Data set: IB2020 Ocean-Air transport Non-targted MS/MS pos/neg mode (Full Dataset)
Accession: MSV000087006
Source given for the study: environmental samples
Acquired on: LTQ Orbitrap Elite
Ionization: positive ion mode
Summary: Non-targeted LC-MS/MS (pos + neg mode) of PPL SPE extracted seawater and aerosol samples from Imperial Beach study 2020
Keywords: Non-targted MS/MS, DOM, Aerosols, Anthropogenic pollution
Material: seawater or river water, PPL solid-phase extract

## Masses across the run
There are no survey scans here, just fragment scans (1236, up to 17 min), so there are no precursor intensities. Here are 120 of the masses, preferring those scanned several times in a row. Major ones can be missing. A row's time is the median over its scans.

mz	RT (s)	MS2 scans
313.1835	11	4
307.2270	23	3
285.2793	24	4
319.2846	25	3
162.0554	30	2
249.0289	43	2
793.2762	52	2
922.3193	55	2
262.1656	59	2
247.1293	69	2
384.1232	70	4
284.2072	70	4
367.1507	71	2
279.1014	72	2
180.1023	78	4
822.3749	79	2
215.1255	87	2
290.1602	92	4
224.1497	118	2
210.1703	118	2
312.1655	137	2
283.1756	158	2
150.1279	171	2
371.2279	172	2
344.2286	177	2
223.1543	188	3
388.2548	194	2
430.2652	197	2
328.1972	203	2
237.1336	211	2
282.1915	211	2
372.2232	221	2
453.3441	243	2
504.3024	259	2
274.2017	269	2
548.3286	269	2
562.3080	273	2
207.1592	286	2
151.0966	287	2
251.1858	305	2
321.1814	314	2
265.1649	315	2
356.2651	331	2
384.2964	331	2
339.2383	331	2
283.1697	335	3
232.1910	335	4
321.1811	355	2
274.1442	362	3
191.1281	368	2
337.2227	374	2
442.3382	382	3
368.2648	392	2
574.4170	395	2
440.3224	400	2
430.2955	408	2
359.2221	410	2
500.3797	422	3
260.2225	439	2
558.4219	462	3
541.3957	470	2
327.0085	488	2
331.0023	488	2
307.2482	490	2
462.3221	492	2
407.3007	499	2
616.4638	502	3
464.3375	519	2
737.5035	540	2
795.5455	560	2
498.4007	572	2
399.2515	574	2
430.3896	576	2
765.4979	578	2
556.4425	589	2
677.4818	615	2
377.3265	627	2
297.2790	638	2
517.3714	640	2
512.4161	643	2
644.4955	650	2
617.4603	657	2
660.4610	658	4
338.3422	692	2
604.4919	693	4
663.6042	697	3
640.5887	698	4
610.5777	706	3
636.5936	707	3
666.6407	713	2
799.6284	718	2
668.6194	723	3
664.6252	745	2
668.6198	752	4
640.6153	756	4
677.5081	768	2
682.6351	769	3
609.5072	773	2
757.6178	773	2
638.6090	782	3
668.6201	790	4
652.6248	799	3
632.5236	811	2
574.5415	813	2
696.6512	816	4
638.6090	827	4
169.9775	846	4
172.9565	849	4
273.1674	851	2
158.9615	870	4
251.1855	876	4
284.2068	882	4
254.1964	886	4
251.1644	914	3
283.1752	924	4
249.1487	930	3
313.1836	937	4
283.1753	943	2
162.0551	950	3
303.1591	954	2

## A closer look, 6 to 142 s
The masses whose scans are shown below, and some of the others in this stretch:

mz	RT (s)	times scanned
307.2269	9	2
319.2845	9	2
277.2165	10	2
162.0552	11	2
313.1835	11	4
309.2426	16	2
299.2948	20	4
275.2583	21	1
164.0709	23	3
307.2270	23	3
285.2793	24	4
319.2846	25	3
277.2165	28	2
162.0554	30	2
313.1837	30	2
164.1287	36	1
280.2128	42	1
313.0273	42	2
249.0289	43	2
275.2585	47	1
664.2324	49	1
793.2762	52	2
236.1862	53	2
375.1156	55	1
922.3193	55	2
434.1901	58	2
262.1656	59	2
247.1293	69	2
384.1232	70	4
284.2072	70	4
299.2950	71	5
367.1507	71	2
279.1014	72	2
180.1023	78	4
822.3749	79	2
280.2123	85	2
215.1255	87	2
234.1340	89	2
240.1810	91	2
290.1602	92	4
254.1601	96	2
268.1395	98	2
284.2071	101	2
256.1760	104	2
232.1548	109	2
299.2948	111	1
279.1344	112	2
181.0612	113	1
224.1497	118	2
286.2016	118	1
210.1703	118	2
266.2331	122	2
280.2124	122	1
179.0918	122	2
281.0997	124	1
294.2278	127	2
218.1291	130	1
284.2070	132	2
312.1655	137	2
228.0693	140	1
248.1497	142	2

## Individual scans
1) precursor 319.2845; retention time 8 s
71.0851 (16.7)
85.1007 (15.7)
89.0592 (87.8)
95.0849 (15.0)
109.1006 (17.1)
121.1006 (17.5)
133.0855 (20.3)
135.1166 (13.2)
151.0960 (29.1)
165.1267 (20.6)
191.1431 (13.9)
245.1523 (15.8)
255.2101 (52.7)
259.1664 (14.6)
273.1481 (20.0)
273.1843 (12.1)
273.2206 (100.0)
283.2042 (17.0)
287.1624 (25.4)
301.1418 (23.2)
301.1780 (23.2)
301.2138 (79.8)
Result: The ion is C18H39O4+.

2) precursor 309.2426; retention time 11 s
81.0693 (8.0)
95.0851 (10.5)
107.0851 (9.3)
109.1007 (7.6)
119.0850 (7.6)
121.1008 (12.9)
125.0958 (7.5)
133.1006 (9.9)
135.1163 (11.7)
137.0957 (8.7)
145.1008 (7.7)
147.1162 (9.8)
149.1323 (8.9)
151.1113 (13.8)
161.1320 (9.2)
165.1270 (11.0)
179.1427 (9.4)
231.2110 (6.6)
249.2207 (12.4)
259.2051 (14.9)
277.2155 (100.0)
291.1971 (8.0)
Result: A weak lead: FA 18:3;O methyl ester, C19H32O3, [M+H]+. Confidence 0.70.
Fragment ions: 81.0693 C6H9+; 95.0851 C7H11+; 107.0851 C8H11+; 109.1007 C8H13+; 119.0850 C9H11+; 121.1008 C9H13+; 125.0958 C8H13O+; 133.1006 C10H13+; 135.1163 C10H15+; 137.0957 C9H13O+; 145.1008 C11H13+; 147.1162 C11H15+; 149.1323 C11H17+; 151.1113 C10H15O+; 161.1320 C12H17+; 165.1270 C11H17O+; 179.1427 C12H19O+; 249.2207 C17H29O+ loss of C2H4O2; 259.2051 C18H27O+; 277.2155 C18H29O2+ loss of CH4O

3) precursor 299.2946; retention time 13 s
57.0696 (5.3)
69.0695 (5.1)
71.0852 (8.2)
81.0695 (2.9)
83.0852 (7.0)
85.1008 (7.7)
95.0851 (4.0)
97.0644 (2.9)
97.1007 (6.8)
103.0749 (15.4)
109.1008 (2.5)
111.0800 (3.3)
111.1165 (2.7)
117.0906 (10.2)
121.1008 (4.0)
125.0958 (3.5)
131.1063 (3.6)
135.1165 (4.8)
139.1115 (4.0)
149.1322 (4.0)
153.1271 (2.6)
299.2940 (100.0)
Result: Tentatively Methyl stearate, CCCCCCCCCCCCCCCCCC(=O)OC or a related isomer (C19H38O2, [M+H]+). Confidence 0.67. Class: Fatty Acyls.
Fragment ions: 57.0696 C4H9+; 69.0695 C5H9+; 71.0852 C5H11+; 81.0695 C6H9+; 83.0852 C6H11+; 85.1008 C6H13+; 95.0851 C7H11+; 97.0644 C6H9O+; 97.1007 C7H13+; 103.0749 C5H11O2+; 109.1008 C8H13+; 111.0800 C7H11O+; 111.1165 C8H15+; 117.0906 C6H13O2+; 121.1008 C9H13+; 125.0958 C8H13O+; 131.1063 C7H15O2+; 135.1165 C10H15+; 139.1115 C9H15O+; 149.1322 C11H17+; 153.1271 C10H17O+; 299.2940 precursor

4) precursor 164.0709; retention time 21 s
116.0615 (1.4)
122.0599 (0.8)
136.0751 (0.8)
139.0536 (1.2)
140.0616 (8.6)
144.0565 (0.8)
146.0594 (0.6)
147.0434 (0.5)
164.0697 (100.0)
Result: Tentative composition C9H10NO2+.

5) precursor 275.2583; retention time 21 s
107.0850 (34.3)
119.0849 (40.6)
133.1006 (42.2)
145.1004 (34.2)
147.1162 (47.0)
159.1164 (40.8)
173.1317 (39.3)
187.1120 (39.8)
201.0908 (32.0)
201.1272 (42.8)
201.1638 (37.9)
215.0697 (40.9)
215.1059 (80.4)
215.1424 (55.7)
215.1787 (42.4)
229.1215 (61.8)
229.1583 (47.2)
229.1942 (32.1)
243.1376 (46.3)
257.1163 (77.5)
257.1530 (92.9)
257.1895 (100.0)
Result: Unassigned.

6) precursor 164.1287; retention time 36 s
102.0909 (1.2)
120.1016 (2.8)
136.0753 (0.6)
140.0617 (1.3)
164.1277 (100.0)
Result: [M]+ of C7H18NO3, probably tris(2-hydroxyethyl)-methylazanium, C[N+](CCO)(CCO)CCO. Confidence 0.77. Class: Organonitrogen compounds.
Ranked candidates for C7H18NO3 [M]+: tris(2-hydroxyethyl)-methylazanium, C[N+](CCO)(CCO)CCO: 0.77; something else: 0.23
Fragment ions: 102.0909 C5H12NO+ loss of C2H6O2; 120.1016 C5H14NO2+ loss of C2H4O; 164.1277 precursor

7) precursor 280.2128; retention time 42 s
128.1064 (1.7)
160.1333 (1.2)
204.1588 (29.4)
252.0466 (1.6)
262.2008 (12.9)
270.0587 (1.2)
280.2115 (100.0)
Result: Ion C13H30NO5+, likely [M+H]+ of C13H29NO5; structure open. Confidence 0.83.
Fragment ions: 128.1064 C7H14NO+; 160.1333 C8H18NO2+; 204.1588 C10H22NO3+ loss of C3H8O2; 262.2008 C13H28NO4+ loss of H2O; 280.2115 precursor

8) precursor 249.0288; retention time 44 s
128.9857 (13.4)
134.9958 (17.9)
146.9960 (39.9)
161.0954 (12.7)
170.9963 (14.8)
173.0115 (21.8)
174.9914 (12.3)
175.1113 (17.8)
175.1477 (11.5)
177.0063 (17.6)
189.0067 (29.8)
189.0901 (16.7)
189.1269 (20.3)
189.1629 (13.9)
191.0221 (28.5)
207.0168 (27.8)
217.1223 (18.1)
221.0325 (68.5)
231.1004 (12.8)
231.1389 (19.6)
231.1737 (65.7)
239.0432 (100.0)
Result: Precursor loses CO to 221.0325, C2H2O to 207.0168, C2H4O2 to 189.0067.

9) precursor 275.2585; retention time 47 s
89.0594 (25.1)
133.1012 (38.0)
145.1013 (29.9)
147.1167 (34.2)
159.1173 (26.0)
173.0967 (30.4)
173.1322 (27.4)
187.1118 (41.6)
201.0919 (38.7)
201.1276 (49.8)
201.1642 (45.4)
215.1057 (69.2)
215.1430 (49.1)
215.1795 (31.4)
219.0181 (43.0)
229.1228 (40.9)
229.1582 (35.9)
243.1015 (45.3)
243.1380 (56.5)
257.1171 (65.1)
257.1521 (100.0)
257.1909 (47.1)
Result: Low-mass fragments fit 89.0594 C4H9O2+.

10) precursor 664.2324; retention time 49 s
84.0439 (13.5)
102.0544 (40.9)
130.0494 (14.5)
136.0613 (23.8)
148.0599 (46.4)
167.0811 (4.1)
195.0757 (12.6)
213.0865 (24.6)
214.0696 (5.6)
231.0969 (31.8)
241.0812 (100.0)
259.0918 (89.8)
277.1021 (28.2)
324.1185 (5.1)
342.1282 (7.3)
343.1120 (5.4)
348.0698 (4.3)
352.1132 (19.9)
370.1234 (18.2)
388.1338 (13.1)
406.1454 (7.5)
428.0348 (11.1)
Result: Low-mass fragments fit 148.0599 C5H10NO4+, 136.0613 C5H6N5+, 130.0494 C5H8NO3+, 102.0544 C4H8NO2+, 84.0439 C4H6NO+.

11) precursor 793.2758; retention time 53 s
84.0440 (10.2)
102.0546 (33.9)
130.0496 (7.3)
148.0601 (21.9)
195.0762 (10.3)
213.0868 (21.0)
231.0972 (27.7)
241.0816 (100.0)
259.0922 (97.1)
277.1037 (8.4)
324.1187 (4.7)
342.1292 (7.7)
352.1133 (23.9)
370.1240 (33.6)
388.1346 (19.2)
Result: Low-mass fragments fit 148.0601 C5H10NO4+, 130.0496 C5H8NO3+, 102.0546 C4H8NO2+, 84.0440 C4H6NO+.

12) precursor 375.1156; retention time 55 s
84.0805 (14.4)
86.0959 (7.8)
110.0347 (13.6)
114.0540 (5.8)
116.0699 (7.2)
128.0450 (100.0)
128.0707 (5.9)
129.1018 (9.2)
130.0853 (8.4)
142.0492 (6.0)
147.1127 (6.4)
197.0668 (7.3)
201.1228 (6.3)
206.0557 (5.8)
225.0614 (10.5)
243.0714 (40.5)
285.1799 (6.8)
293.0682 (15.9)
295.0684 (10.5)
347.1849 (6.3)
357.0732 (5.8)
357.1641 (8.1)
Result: Precursor loses C5H8O4 to 243.0714. Low-mass fragments fit 147.1127 C6H15N2O2+, 142.0492 C6H8NO3+, 130.0853 C6H12NO2+, 129.1018 C6H13N2O+, 116.0699 C5H10NO2+, 110.0347 C4H4N3O+, 86.0959 C5H12N+, 84.0805 C5H10N+. Formula candidates: C13H19N4O9+, score 0.08.

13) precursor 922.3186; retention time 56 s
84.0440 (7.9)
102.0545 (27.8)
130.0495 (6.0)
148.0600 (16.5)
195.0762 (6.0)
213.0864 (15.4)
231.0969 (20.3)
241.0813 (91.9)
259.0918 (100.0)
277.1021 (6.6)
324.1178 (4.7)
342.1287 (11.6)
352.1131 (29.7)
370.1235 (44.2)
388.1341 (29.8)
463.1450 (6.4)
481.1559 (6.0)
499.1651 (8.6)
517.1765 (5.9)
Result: Low-mass fragments fit 148.0600 C5H10NO4+, 130.0495 C5H8NO3+, 102.0545 C4H8NO2+, 84.0440 C4H6NO+.

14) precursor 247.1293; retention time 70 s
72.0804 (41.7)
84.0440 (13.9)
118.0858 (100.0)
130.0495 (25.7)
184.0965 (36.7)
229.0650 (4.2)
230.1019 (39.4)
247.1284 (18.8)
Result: [M+H]+ of C10H18N2O5, probably gamma-glutamylvaline, CC(C)C(NC(=O)CCC(N)C(=O)O)C(=O)O. Confidence 0.70. Class: Carboxylic acids and derivatives.
Ranked candidates for C10H18N2O5 [M+H]+: gamma-glutamylvaline, CC(C)C(NC(=O)CCC(N)C(=O)O)C(=O)O: 0.70; 2-amino-5-[[(1S)-1-carboxybutyl]amino]-5-oxopentanoic acid, CCCC(NC(=O)CCC(N)C(=O)O)C(=O)O: 0.08; something else: 0.22
Fragment ions: 72.0804 C4H10N+ valine immonium; 84.0440 C4H6NO+; 118.0858 C5H12NO2+ from *NC(C(=O)O)C(C)C; 130.0495 C5H8NO3+ from *C(=O)CCC(N)C(=O)O; 184.0965 C9H14NO3+ loss of CH5NO2; 230.1019 C10H16NO5+ loss of NH3; 247.1284 precursor

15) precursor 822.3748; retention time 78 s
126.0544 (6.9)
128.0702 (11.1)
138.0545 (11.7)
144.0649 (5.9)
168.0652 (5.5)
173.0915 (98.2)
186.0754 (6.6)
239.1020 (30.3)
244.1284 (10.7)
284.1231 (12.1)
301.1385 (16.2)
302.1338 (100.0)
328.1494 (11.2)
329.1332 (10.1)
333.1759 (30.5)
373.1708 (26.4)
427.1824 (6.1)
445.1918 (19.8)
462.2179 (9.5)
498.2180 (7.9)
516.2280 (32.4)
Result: Tentative composition C33H56N7O17+. Confidence 0.69.
Fragment ions: 126.0544 C6H8NO2+; 128.0702 C6H10NO2+; 138.0545 C7H8NO2+; 144.0649 C6H10NO3+; 168.0652 C8H10NO3+; 173.0915 C7H13N2O3+; 186.0754 C8H12NO4+; 239.1020 C11H15N2O4+; 244.1284 C10H18N3O4+; 284.1231 C12H18N3O5+; 301.1385 C13H21N2O6+; 302.1338 C12H20N3O6+; 328.1494 C14H22N3O6+; 329.1332 C14H21N2O7+; 333.1759 C13H25N4O6+; 373.1708 C15H25N4O7+; 445.1918 C18H29N4O9+; 462.2179 C18H32N5O9+; 498.2180 C21H32N5O9+

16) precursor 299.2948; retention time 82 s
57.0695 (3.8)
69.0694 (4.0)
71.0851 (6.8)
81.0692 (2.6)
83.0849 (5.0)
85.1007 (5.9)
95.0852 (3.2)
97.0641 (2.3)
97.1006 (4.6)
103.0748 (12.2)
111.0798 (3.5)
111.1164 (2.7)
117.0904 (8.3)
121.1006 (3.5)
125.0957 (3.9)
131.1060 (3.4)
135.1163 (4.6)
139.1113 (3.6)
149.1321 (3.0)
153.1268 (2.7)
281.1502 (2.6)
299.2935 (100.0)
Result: Tentatively Methyl stearate, CCCCCCCCCCCCCCCCCC(=O)OC or a related isomer (C19H38O2, [M+H]+). Confidence 0.51. Class: Fatty Acyls.
Ranked candidates for C19H38O2 [M+H]+: Methyl stearate, CCCCCCCCCCCCCCCCCC(=O)OC: 0.27; something else: 0.73
Fragment ions: 57.0695 C4H9+; 69.0694 C5H9+; 71.0851 C5H11+; 81.0692 C6H9+; 83.0849 C6H11+; 85.1007 C6H13+; 95.0852 C7H11+; 97.0641 C6H9O+; 97.1006 C7H13+; 103.0748 C5H11O2+; 111.0798 C7H11O+; 111.1164 C8H15+; 117.0904 C6H13O2+; 121.1006 C9H13+; 125.0957 C8H13O+; 131.1060 C7H15O2+; 135.1163 C10H15+; 139.1113 C9H15O+; 149.1321 C11H17+; 153.1268 C10H17O+; 299.2935 precursor

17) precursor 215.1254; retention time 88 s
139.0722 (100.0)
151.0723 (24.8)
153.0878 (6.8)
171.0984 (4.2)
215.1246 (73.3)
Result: Tentatively 2-N,4-N-bis(methoxymethyl)-1,3,5-triazine-2,4,6-triamine, COCNc1nc(N)nc(NCOC)n1 or a related isomer (C7H14N6O2, [M+H]+). Confidence 0.51.

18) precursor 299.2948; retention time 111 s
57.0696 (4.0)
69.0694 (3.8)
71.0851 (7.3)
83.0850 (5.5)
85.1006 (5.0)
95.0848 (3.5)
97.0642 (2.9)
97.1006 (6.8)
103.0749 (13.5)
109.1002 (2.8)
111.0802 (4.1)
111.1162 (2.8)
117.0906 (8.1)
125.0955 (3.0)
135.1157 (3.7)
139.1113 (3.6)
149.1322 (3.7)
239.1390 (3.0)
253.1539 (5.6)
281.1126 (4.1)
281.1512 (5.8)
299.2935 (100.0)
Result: Tentatively Methyl stearate, CCCCCCCCCCCCCCCCCC(=O)OC or a related isomer (C19H38O2, [M+H]+). Confidence 0.51. Class: Fatty Acyls.
Ranked candidates for C19H38O2 [M+H]+: Methyl stearate, CCCCCCCCCCCCCCCCCC(=O)OC: 0.26; something else: 0.74
Fragment ions: 57.0696 C4H9+; 69.0694 C5H9+; 71.0851 C5H11+; 83.0850 C6H11+; 85.1006 C6H13+; 95.0848 C7H11+; 97.0642 C6H9O+; 97.1006 C7H13+; 103.0749 C5H11O2+; 109.1002 C8H13+; 111.0802 C7H11O+; 111.1162 C8H15+; 117.0906 C6H13O2+; 125.0955 C8H13O+; 135.1157 C10H15+; 139.1113 C9H15O+; 149.1322 C11H17+; 299.2935 precursor

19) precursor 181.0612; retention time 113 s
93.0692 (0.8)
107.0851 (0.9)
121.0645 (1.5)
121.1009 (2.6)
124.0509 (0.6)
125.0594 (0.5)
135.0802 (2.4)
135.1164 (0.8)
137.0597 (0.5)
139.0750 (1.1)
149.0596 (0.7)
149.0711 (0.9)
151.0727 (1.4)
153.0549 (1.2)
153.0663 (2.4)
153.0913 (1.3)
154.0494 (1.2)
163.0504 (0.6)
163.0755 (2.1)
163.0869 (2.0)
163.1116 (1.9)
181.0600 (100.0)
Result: Precursor loses H2O to 163.0504, HCN to 154.0494, CO to 153.0663. Low-mass fragments fit 154.0494 C7H8NO3+, 125.0594 C7H9O2+, 93.0692 C7H9+.

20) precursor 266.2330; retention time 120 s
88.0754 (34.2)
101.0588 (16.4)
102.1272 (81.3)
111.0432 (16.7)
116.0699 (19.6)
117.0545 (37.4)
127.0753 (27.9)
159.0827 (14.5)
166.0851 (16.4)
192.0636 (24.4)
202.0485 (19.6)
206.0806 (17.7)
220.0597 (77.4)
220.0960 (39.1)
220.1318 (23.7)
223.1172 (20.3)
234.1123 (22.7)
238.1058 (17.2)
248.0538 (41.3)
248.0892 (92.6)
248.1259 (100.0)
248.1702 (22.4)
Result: Tentative composition C13H32NO4+. This spectrum alone may not be enough to confirm it.

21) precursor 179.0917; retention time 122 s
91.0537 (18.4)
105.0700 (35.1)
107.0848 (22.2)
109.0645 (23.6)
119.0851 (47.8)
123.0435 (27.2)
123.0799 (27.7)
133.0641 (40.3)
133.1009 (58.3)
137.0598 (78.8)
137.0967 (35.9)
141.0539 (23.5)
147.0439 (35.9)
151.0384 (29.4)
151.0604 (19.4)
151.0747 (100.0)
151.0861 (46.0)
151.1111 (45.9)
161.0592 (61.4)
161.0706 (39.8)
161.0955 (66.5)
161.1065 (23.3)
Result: Precursor loses C2H4 to 151.0604. Low-mass fragments fit 151.0861 C8H11N2O+, 151.0747 C9H11O2+, 151.0604 C6H7N4O+, 123.0799 C8H11O+, 123.0435 C7H7O2+, 119.0851 C9H11+, 107.0848 C8H11+.

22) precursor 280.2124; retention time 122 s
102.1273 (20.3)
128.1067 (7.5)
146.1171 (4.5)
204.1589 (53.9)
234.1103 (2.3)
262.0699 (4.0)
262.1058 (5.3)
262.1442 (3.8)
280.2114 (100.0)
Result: Ion C13H30NO5+, likely [M+H]+ of C13H29NO5; structure open. A better scan would help confirm this. Confidence 0.77.
Fragment ions: 102.1273 C6H16N+; 128.1067 C7H14NO+; 146.1171 C7H16NO2+; 204.1589 C10H22NO3+ loss of C3H8O2; 280.2114 precursor

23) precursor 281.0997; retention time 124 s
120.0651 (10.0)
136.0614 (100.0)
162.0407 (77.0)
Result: Tentatively 3-hydroxy-2-(7H-purin-6-ylcarbamoylamino)butanoic acid, CC(O)C(NC(=O)Nc1ncnc2nc[nH]c12)C(=O)O (C10H12N6O4, [M+H]+). Confidence 0.66.
Ranked candidates for C10H12N6O4 [M+H]+: 3-hydroxy-2-(7H-purin-6-ylcarbamoylamino)butanoic acid, CC(O)C(NC(=O)Nc1ncnc2nc[nH]c12)C(=O)O: 0.66; something else: 0.34
Fragment ions: 120.0651 C4H10NO3+; 136.0614 C5H6N5+; 162.0407 C6H4N5O+

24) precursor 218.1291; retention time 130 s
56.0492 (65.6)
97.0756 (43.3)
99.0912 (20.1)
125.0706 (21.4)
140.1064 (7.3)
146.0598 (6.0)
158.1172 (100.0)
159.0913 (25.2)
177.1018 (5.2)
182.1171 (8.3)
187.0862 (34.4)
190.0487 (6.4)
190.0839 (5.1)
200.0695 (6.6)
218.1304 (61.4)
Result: Precursor loses CH5N to 187.0862. Low-mass fragments fit 159.0913 C10H11N2+, 140.1064 C8H14NO+, 125.0706 C6H9N2O+, 99.0912 C5H11N2+, 97.0756 C5H9N2+, 56.0492 C3H6N+.

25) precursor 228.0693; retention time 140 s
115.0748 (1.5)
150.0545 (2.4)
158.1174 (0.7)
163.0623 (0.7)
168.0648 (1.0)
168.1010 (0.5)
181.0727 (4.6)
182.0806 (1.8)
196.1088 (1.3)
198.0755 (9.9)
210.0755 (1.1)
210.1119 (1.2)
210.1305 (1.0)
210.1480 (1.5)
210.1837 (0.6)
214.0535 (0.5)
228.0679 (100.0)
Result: Low-mass fragments fit 168.0648 C8H10NO3+, 115.0748 C6H11O2+.

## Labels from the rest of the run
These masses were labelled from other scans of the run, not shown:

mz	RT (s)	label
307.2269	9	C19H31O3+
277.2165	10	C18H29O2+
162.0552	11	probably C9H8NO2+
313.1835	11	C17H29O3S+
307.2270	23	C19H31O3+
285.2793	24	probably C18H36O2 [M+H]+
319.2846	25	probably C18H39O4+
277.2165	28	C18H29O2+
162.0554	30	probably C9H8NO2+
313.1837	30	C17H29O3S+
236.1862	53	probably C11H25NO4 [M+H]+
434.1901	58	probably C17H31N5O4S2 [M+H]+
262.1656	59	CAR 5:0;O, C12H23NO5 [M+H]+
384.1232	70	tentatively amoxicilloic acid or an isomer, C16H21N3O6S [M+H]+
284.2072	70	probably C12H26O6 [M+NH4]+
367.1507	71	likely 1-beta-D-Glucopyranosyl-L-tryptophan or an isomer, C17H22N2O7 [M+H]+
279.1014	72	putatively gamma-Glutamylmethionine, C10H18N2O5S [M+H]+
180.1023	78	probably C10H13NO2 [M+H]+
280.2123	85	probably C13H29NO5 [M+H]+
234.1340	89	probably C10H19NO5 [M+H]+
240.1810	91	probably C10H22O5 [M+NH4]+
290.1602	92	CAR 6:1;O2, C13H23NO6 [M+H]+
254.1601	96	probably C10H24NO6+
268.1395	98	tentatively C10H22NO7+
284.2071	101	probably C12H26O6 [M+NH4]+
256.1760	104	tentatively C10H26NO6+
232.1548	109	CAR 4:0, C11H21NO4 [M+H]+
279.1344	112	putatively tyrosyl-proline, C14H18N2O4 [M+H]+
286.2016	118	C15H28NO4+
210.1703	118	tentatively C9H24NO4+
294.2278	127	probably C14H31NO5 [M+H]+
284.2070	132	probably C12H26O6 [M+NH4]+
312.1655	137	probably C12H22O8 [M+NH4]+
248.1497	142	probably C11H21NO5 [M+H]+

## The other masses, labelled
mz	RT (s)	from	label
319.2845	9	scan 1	probably C18H39O4+
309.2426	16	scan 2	tentatively FA 18:3;O methyl ester, C19H32O3 [M+H]+
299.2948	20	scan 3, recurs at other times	tentatively Methyl stearate or an isomer, C19H38O2 [M+H]+ (perhaps background, or a peak's tail)
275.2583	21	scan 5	unassigned
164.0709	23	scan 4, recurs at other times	tentatively C9H10NO2+ (perhaps background, or a peak's tail)
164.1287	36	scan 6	likely tris(2-hydroxyethyl)-methylazanium, C7H18NO3 [M]+, usually a lab contaminant
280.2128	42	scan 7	probably C13H29NO5 [M+H]+
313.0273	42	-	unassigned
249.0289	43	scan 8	unassigned
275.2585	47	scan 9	unassigned
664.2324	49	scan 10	unassigned
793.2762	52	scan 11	unassigned
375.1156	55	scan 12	unassigned
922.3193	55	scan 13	unassigned
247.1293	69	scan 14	likely gamma-glutamylvaline, C10H18N2O5 [M+H]+
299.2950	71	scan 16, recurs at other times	tentatively Methyl stearate or an isomer, C19H38O2 [M+H]+ (perhaps background, or a peak's tail)
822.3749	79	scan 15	tentatively C33H56N7O17+
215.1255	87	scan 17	tentatively 2-N,4-N-bis(methoxymethyl)-1,3,5-triazine-2,4,6-triamine or an isomer, C7H14N6O2 [M+H]+, usually a lab contaminant
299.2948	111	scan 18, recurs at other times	tentatively Methyl stearate or an isomer, C19H38O2 [M+H]+ (perhaps background, or a peak's tail)
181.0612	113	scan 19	unassigned
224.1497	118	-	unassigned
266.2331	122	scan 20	tentatively C13H32NO4+
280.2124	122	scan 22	probably C13H29NO5 [M+H]+
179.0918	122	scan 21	unassigned
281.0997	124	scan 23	tentatively 3-hydroxy-2-(7H-purin-6-ylcarbamoylamino)butanoic acid, C10H12N6O4 [M+H]+
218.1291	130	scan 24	unassigned
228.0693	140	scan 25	unassigned